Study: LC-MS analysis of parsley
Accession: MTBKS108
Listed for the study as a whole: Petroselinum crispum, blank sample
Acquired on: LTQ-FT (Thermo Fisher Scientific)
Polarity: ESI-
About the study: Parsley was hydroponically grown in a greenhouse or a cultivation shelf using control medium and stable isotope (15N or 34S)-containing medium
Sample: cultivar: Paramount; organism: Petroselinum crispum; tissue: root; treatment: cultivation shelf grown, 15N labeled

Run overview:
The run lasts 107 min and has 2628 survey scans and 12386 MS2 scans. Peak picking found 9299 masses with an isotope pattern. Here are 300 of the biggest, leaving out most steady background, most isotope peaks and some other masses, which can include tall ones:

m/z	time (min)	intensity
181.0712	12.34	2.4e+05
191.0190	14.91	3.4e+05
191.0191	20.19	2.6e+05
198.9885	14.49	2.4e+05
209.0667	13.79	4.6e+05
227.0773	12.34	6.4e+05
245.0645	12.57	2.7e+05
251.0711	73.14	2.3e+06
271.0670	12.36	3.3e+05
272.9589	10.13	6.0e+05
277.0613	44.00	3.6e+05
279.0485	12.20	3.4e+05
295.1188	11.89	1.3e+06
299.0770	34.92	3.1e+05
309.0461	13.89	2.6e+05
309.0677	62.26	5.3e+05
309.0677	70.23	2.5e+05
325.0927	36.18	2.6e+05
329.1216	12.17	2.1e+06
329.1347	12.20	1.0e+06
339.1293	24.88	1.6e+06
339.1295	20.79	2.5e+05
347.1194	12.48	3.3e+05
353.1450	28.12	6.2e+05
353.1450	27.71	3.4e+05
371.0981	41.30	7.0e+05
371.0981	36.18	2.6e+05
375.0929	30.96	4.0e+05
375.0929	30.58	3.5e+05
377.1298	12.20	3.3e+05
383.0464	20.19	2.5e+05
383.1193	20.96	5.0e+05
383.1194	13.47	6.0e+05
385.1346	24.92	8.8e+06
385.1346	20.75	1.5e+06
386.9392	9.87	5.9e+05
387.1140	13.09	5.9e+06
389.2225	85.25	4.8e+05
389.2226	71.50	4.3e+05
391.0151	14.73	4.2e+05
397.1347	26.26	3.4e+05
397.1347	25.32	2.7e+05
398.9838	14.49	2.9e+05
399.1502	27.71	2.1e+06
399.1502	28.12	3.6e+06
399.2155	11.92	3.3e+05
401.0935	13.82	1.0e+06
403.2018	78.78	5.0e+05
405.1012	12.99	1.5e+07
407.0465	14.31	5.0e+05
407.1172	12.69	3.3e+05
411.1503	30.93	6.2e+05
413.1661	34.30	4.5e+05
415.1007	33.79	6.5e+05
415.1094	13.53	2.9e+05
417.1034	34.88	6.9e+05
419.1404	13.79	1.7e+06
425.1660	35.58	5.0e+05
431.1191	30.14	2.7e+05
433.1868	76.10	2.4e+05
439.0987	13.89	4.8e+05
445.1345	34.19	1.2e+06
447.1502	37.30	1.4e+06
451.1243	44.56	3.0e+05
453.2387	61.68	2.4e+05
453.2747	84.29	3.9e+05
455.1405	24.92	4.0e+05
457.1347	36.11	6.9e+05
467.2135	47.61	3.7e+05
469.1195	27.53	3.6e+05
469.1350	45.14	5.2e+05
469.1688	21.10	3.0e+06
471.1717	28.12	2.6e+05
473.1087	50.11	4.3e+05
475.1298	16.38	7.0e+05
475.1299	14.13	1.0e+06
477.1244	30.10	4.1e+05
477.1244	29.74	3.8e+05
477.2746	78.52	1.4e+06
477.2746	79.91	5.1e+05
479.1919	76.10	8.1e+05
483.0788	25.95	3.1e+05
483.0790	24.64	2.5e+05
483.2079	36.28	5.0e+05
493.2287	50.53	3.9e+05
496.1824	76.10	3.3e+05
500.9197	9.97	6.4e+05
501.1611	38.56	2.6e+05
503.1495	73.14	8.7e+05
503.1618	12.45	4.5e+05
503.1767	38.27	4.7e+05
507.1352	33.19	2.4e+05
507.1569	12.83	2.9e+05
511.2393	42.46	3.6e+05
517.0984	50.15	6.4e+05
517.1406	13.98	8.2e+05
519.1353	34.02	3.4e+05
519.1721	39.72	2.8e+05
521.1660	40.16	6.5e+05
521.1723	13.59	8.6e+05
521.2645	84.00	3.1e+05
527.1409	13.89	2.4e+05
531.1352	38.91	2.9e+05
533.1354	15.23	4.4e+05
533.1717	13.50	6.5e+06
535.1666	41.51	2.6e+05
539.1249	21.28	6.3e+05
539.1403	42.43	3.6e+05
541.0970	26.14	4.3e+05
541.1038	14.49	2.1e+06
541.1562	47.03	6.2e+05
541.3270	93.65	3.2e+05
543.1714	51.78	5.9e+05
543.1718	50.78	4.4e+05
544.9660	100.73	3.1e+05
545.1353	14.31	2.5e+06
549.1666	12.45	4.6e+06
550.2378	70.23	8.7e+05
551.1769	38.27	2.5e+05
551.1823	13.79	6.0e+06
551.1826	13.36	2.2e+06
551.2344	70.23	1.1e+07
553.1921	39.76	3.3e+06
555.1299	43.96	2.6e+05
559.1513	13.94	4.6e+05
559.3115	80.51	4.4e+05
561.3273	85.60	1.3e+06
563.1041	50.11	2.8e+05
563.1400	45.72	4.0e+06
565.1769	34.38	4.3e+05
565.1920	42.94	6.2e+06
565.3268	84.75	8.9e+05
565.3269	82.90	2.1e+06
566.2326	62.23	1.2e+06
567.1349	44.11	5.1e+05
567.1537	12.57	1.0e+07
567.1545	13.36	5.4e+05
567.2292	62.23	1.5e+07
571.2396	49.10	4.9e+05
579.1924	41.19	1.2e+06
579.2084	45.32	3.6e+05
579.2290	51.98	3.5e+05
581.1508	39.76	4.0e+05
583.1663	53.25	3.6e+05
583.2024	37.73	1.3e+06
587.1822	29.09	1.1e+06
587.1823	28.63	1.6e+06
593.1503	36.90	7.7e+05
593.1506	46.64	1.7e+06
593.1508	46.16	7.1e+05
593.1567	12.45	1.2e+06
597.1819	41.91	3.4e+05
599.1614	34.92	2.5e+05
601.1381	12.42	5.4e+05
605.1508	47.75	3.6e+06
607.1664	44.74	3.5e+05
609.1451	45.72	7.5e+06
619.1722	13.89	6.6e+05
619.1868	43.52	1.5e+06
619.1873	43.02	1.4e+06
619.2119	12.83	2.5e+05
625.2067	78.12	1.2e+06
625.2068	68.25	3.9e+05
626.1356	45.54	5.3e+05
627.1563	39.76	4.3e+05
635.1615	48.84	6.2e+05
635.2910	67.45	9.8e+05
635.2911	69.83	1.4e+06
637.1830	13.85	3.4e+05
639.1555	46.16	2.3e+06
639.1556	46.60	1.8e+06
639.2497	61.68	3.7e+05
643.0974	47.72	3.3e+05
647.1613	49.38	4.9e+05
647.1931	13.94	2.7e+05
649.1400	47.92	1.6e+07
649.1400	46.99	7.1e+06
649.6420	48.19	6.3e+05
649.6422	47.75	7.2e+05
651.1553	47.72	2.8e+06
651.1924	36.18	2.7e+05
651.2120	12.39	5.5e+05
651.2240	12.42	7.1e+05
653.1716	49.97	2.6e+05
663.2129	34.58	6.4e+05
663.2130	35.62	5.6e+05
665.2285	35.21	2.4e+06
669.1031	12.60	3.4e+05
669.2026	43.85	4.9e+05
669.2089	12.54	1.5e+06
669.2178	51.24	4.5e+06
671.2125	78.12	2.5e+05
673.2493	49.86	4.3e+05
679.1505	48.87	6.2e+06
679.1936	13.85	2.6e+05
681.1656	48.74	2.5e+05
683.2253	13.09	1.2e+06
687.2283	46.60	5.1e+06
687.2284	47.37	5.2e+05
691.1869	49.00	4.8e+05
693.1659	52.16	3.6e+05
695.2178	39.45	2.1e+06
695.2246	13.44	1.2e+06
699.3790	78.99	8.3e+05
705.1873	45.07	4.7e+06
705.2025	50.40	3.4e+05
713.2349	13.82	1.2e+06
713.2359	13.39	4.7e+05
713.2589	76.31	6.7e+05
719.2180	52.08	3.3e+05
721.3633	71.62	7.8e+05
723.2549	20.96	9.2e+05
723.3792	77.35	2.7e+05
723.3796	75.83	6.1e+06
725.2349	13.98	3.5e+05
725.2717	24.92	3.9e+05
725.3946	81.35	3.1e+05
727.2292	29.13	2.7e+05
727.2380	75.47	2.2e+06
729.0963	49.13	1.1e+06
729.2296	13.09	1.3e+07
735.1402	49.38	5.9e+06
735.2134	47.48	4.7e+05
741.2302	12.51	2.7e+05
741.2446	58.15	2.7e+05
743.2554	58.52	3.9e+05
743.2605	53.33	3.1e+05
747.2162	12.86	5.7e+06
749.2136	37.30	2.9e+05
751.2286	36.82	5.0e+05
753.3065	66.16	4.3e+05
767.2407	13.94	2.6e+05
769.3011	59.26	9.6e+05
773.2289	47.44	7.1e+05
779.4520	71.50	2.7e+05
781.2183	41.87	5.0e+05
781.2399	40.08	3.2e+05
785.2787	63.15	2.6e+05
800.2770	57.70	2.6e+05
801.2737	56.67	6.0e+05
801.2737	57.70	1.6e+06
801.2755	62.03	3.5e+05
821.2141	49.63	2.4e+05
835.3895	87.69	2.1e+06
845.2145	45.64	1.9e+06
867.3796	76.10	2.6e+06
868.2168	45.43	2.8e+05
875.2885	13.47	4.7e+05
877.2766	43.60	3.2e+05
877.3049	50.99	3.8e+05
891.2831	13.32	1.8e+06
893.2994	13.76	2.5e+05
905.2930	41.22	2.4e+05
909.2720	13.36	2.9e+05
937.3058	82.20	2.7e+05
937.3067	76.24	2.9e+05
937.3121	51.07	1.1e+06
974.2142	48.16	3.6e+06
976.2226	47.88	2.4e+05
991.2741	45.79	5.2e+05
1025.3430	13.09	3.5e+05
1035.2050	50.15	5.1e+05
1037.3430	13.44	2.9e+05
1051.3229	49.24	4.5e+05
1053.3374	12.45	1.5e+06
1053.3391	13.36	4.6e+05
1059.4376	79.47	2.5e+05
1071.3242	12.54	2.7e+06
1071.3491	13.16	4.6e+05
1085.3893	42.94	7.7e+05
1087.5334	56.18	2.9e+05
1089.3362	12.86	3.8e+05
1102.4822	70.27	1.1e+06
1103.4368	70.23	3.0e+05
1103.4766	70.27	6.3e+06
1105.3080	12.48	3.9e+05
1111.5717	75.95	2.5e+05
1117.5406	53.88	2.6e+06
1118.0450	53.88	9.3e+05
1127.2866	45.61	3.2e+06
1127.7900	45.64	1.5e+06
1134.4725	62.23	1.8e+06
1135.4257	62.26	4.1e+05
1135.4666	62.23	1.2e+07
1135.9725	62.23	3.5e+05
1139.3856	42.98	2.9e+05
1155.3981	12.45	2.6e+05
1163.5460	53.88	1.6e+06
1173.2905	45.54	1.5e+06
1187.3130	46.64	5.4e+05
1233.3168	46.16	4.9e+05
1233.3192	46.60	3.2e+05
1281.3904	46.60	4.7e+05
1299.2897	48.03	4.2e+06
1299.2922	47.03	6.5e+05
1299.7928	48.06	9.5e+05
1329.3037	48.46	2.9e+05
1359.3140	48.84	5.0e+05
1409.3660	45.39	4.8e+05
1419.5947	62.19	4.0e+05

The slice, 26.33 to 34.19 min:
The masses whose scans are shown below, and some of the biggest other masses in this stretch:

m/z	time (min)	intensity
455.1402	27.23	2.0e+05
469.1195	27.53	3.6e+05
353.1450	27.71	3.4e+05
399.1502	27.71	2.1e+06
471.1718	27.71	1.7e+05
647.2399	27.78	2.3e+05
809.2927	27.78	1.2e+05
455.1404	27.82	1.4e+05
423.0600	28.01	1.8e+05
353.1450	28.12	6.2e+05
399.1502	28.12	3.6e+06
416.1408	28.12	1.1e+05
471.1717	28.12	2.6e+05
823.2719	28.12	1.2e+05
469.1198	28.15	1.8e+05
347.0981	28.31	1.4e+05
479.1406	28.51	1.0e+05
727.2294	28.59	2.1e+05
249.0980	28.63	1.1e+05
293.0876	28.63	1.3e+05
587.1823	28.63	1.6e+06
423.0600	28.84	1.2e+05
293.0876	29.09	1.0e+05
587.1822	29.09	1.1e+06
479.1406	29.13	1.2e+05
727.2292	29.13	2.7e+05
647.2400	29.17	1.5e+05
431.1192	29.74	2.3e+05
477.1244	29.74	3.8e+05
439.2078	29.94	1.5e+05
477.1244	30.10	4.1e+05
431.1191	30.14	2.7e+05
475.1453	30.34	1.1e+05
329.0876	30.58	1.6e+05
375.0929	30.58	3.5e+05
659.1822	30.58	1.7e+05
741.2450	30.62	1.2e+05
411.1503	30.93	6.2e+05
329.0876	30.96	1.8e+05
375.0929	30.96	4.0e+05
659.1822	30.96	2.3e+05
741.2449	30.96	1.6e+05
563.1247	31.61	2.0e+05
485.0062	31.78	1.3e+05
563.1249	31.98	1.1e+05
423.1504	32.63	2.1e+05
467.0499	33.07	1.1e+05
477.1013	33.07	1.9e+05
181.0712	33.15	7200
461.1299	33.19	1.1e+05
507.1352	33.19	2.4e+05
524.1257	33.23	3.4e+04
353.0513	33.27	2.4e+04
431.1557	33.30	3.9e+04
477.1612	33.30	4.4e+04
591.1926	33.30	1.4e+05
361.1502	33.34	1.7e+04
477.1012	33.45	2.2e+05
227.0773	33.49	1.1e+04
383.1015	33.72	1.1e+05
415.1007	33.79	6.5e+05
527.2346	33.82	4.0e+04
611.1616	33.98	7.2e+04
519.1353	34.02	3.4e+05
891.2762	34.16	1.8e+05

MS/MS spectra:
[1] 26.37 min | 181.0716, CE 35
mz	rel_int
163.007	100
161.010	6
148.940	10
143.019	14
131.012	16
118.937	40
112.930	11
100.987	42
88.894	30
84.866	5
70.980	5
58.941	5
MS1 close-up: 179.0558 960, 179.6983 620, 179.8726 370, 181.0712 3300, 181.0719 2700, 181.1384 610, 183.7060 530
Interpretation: Ion formula probably C6H13O6-. Much of the strong signal is not assigned to this ion. The spectrum may be mixed.

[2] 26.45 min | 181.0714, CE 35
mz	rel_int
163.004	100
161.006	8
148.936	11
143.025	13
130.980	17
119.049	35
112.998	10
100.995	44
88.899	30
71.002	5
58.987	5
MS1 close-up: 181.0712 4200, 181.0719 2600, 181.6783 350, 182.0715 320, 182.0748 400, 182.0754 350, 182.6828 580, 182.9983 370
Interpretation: Ion formula probably C6H13O6-. A better scan would help confirm this. Much of the strong signal is not assigned to this ion.

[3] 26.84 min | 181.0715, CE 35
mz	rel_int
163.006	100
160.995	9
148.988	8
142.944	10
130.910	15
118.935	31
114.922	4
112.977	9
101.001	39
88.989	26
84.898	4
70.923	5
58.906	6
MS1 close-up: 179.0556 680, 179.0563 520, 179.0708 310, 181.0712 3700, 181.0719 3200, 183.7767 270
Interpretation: Ion formula probably C6H13O6-. Much of the strong signal is not assigned to this ion.

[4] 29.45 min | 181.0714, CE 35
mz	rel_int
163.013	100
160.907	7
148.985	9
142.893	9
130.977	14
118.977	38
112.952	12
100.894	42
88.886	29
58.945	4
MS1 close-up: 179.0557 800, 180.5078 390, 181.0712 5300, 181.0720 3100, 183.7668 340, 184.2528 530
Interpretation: Ion formula probably C6H13O6-. A better scan would help confirm this. Much of the strong signal is not assigned to this ion.

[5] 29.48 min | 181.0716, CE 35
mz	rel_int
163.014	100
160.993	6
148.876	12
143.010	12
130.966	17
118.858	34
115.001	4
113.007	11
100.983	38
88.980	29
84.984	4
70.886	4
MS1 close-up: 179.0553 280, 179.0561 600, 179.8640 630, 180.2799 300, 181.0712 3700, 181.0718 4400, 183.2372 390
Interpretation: Ion formula probably C6H13O6-. Much of the strong signal is not assigned to this ion. The spectrum may be mixed.

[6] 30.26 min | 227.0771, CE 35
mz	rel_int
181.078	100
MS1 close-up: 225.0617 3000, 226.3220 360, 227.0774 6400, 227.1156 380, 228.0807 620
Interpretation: Ion formula probably C7H15O8-. A better scan would help confirm this. Much of the strong signal is not assigned to this ion.

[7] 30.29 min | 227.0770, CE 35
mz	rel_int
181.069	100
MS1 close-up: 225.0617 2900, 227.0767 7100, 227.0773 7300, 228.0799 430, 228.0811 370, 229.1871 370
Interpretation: Ion formula probably C7H15O8-.

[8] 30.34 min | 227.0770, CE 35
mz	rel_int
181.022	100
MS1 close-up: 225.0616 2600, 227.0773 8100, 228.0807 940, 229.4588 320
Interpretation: Ion formula probably C7H15O8-. A better scan would help confirm this. Much of the strong signal is not assigned to this ion.

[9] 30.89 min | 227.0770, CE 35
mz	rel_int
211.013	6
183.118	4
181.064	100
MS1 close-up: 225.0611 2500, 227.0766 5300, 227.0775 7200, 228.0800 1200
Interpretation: Ion formula probably C7H15O8-. Much of the strong signal is not assigned to this ion.

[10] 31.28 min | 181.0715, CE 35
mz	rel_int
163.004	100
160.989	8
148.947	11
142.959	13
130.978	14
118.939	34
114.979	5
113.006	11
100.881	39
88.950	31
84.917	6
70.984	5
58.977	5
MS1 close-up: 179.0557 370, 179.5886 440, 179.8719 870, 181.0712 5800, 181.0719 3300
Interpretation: Ion formula probably C6H13O6-. A better scan would help confirm this. Much of the strong signal is not assigned to this ion.

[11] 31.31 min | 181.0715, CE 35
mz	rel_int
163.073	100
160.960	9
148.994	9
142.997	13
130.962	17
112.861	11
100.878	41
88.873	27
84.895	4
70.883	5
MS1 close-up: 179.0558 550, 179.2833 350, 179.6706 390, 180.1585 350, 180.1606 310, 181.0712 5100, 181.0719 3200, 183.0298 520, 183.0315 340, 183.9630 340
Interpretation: Ion formula probably C6H13O6-. Much of the strong signal is not assigned to this ion.

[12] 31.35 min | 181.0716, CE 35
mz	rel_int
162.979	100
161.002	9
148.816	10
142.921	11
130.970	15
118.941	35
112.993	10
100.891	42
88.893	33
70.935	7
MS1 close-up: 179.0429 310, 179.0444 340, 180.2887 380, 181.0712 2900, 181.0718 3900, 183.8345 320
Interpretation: Ion formula probably C6H13O6-. Much of the strong signal is not assigned to this ion.

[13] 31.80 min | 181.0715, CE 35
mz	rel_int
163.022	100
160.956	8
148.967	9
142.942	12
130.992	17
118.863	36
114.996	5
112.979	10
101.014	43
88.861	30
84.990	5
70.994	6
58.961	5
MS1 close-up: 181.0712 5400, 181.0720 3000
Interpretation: Ion formula probably C6H13O6-. Much of the strong signal is not assigned to this ion.

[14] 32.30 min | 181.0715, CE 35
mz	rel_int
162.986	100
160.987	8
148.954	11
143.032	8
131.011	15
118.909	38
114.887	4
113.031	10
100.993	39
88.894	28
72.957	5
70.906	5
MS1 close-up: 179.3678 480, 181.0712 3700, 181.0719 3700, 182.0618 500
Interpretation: Ion formula probably C6H13O6-. Much of the strong signal is not assigned to this ion. The spectrum may be mixed.

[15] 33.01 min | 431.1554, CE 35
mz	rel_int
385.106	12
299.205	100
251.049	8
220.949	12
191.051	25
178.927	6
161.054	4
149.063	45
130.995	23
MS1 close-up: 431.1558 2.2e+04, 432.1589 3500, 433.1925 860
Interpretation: Ion formula probably C19H27O11-. Much of the strong signal is not assigned to this ion.

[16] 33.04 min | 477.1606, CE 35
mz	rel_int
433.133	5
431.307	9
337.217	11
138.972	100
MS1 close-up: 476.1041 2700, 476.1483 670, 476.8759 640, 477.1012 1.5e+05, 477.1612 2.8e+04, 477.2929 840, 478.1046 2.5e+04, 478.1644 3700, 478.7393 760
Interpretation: Ranked ion formulas (unconfirmed): C24H31O6P2-, score 0.28. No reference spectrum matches. The spectrum may be mixed.

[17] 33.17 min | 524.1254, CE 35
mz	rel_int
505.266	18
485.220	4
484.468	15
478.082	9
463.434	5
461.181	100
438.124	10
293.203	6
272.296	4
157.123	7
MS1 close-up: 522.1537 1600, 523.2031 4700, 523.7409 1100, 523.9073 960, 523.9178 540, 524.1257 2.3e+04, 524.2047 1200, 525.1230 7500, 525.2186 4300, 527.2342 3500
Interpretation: Neutral losses: C3H2O3 to 438.124. No formula scored well. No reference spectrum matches.

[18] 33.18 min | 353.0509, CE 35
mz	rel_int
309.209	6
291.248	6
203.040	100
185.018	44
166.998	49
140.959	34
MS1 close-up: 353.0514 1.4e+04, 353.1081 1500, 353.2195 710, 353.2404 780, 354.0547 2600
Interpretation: Ranked ion formulas (unconfirmed): C9H14N4O9P-, score 0.14. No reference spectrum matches.

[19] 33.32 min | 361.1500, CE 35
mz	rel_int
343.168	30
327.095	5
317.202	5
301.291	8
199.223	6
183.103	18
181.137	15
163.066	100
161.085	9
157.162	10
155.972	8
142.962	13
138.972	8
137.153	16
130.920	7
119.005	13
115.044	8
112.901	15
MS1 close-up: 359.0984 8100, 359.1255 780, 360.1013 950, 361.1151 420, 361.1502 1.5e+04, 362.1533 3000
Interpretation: Ion formula probably C16H25O9-. A better scan would help confirm this. Much of the strong signal is not assigned to this ion.

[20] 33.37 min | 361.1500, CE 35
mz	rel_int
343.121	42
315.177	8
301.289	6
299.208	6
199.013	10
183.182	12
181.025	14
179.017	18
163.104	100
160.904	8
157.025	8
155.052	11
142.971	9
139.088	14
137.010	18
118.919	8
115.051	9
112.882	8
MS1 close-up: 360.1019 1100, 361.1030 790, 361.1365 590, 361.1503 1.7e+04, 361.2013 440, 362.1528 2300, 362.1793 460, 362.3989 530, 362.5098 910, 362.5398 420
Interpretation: Ion formula probably C16H25O9-. A better scan would help confirm this. Much of the strong signal is not assigned to this ion.

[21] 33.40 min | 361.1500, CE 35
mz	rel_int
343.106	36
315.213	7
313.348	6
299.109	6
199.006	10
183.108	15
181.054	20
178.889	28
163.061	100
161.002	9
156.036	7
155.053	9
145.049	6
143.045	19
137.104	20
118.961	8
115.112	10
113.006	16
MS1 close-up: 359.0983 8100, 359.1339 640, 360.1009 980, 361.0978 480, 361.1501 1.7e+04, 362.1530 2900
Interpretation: Ion formula probably C16H25O9-. Much of the strong signal is not assigned to this ion.

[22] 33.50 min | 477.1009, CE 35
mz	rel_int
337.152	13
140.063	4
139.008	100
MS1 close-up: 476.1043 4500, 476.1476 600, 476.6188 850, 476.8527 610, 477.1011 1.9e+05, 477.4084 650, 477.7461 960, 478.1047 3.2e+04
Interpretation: Ranked ion formulas (unconfirmed): C18H25N2O9S2-, score 0.22. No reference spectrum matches.

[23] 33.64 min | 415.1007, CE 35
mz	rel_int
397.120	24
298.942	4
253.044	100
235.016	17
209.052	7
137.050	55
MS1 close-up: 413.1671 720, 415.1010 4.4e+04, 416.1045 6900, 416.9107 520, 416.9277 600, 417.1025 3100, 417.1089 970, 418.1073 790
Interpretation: Ranked ion formulas (unconfirmed): C20H20ClN4O2S-, score 0.08. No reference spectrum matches.

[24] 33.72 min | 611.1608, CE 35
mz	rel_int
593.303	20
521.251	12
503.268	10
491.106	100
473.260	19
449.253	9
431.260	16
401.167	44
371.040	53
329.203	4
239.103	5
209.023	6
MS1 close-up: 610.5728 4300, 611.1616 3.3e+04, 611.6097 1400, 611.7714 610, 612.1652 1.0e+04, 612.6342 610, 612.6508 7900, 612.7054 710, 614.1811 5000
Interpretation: Ion formula probably C27H31O16-.
Peaks: 491.106 = C19H23O15-; 371.040 = C18H11O9-

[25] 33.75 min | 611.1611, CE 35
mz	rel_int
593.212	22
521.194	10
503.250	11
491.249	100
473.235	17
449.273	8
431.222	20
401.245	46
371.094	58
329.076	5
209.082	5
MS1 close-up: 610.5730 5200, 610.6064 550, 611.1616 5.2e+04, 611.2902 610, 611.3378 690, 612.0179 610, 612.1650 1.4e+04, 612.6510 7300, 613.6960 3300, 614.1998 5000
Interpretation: Ion formula probably C27H31O16-. A better scan would help confirm this. Much of the strong signal is not assigned to this ion.

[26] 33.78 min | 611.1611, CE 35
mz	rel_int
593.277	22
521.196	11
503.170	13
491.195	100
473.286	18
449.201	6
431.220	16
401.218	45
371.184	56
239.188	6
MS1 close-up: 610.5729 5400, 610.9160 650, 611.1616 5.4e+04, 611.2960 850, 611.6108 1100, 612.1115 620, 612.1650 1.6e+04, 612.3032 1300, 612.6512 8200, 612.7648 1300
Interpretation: Ion formula probably C27H31O16-. A better scan would help confirm this.

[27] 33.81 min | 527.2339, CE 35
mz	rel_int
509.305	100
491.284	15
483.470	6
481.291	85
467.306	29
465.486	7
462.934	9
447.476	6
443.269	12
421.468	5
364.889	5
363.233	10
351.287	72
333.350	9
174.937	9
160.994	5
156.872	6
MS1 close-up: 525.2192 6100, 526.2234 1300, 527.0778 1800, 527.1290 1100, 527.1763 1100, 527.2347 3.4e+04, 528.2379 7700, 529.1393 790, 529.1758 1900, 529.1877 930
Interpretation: Ion formula probably C22H39O14-. Much of the strong signal is not assigned to this ion.

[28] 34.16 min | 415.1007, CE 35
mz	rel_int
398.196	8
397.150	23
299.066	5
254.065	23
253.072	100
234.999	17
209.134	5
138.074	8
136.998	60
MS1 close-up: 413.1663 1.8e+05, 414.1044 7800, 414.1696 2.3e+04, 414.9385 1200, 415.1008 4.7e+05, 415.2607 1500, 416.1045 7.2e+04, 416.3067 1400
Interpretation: Ranked ion formulas (unconfirmed): C17H23N2O6S2-, score 0.08. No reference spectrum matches.

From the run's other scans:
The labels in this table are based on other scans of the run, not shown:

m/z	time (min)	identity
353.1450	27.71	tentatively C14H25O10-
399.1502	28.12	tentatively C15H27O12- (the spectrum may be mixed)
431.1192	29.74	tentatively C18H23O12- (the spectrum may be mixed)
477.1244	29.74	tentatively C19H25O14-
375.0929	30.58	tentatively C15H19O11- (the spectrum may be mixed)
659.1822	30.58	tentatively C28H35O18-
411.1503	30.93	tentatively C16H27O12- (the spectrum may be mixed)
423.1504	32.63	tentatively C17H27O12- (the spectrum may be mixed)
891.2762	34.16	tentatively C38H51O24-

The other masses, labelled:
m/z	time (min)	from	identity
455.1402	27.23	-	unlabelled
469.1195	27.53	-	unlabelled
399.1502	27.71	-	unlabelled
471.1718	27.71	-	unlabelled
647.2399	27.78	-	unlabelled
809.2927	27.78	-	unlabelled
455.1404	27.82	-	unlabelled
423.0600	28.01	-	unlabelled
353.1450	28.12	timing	probably [M-H]- of the molecule that gives 399.1502 (tentatively C14H26O10)
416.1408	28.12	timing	probably [M+NO3]- of the molecule that gives 399.1502 (tentatively C14H26O10)
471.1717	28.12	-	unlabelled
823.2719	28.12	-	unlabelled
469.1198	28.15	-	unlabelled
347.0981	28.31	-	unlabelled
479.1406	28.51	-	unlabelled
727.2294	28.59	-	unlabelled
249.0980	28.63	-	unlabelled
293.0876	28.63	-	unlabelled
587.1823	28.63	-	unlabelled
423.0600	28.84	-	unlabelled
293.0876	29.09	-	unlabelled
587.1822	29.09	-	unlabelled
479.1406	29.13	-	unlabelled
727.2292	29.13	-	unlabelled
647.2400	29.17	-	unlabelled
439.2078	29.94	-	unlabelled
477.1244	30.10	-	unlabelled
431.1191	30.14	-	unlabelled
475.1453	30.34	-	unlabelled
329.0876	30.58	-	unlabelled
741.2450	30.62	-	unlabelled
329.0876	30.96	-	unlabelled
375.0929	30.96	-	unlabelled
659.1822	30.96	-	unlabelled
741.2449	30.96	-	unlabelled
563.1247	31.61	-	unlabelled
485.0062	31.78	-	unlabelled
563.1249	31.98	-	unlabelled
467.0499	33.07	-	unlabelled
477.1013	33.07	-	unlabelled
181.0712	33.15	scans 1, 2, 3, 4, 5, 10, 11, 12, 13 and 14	tentatively C6H13O6- (the spectrum may be mixed)
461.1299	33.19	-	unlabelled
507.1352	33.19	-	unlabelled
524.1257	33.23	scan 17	unlabelled
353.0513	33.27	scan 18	unlabelled
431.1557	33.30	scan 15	tentatively C19H27O11- (the spectrum may be mixed)
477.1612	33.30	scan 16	unlabelled
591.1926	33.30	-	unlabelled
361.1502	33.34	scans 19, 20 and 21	tentatively C16H25O9- (the spectrum may be mixed)
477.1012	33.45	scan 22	unlabelled
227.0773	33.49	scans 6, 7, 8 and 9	tentatively C7H15O8- (the spectrum may be mixed)
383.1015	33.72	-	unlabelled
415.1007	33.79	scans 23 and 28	unlabelled
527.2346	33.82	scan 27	tentatively C22H39O14- (the spectrum may be mixed)
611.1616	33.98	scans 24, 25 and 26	tentatively C27H31O16-
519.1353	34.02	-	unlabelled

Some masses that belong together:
- At 28.12 min, 3 masses probably come from one molecule, C14H26O10: 399.1502 [M+HCOO]-, 353.1450 [M-H]- and 416.1408 [M+NO3]-.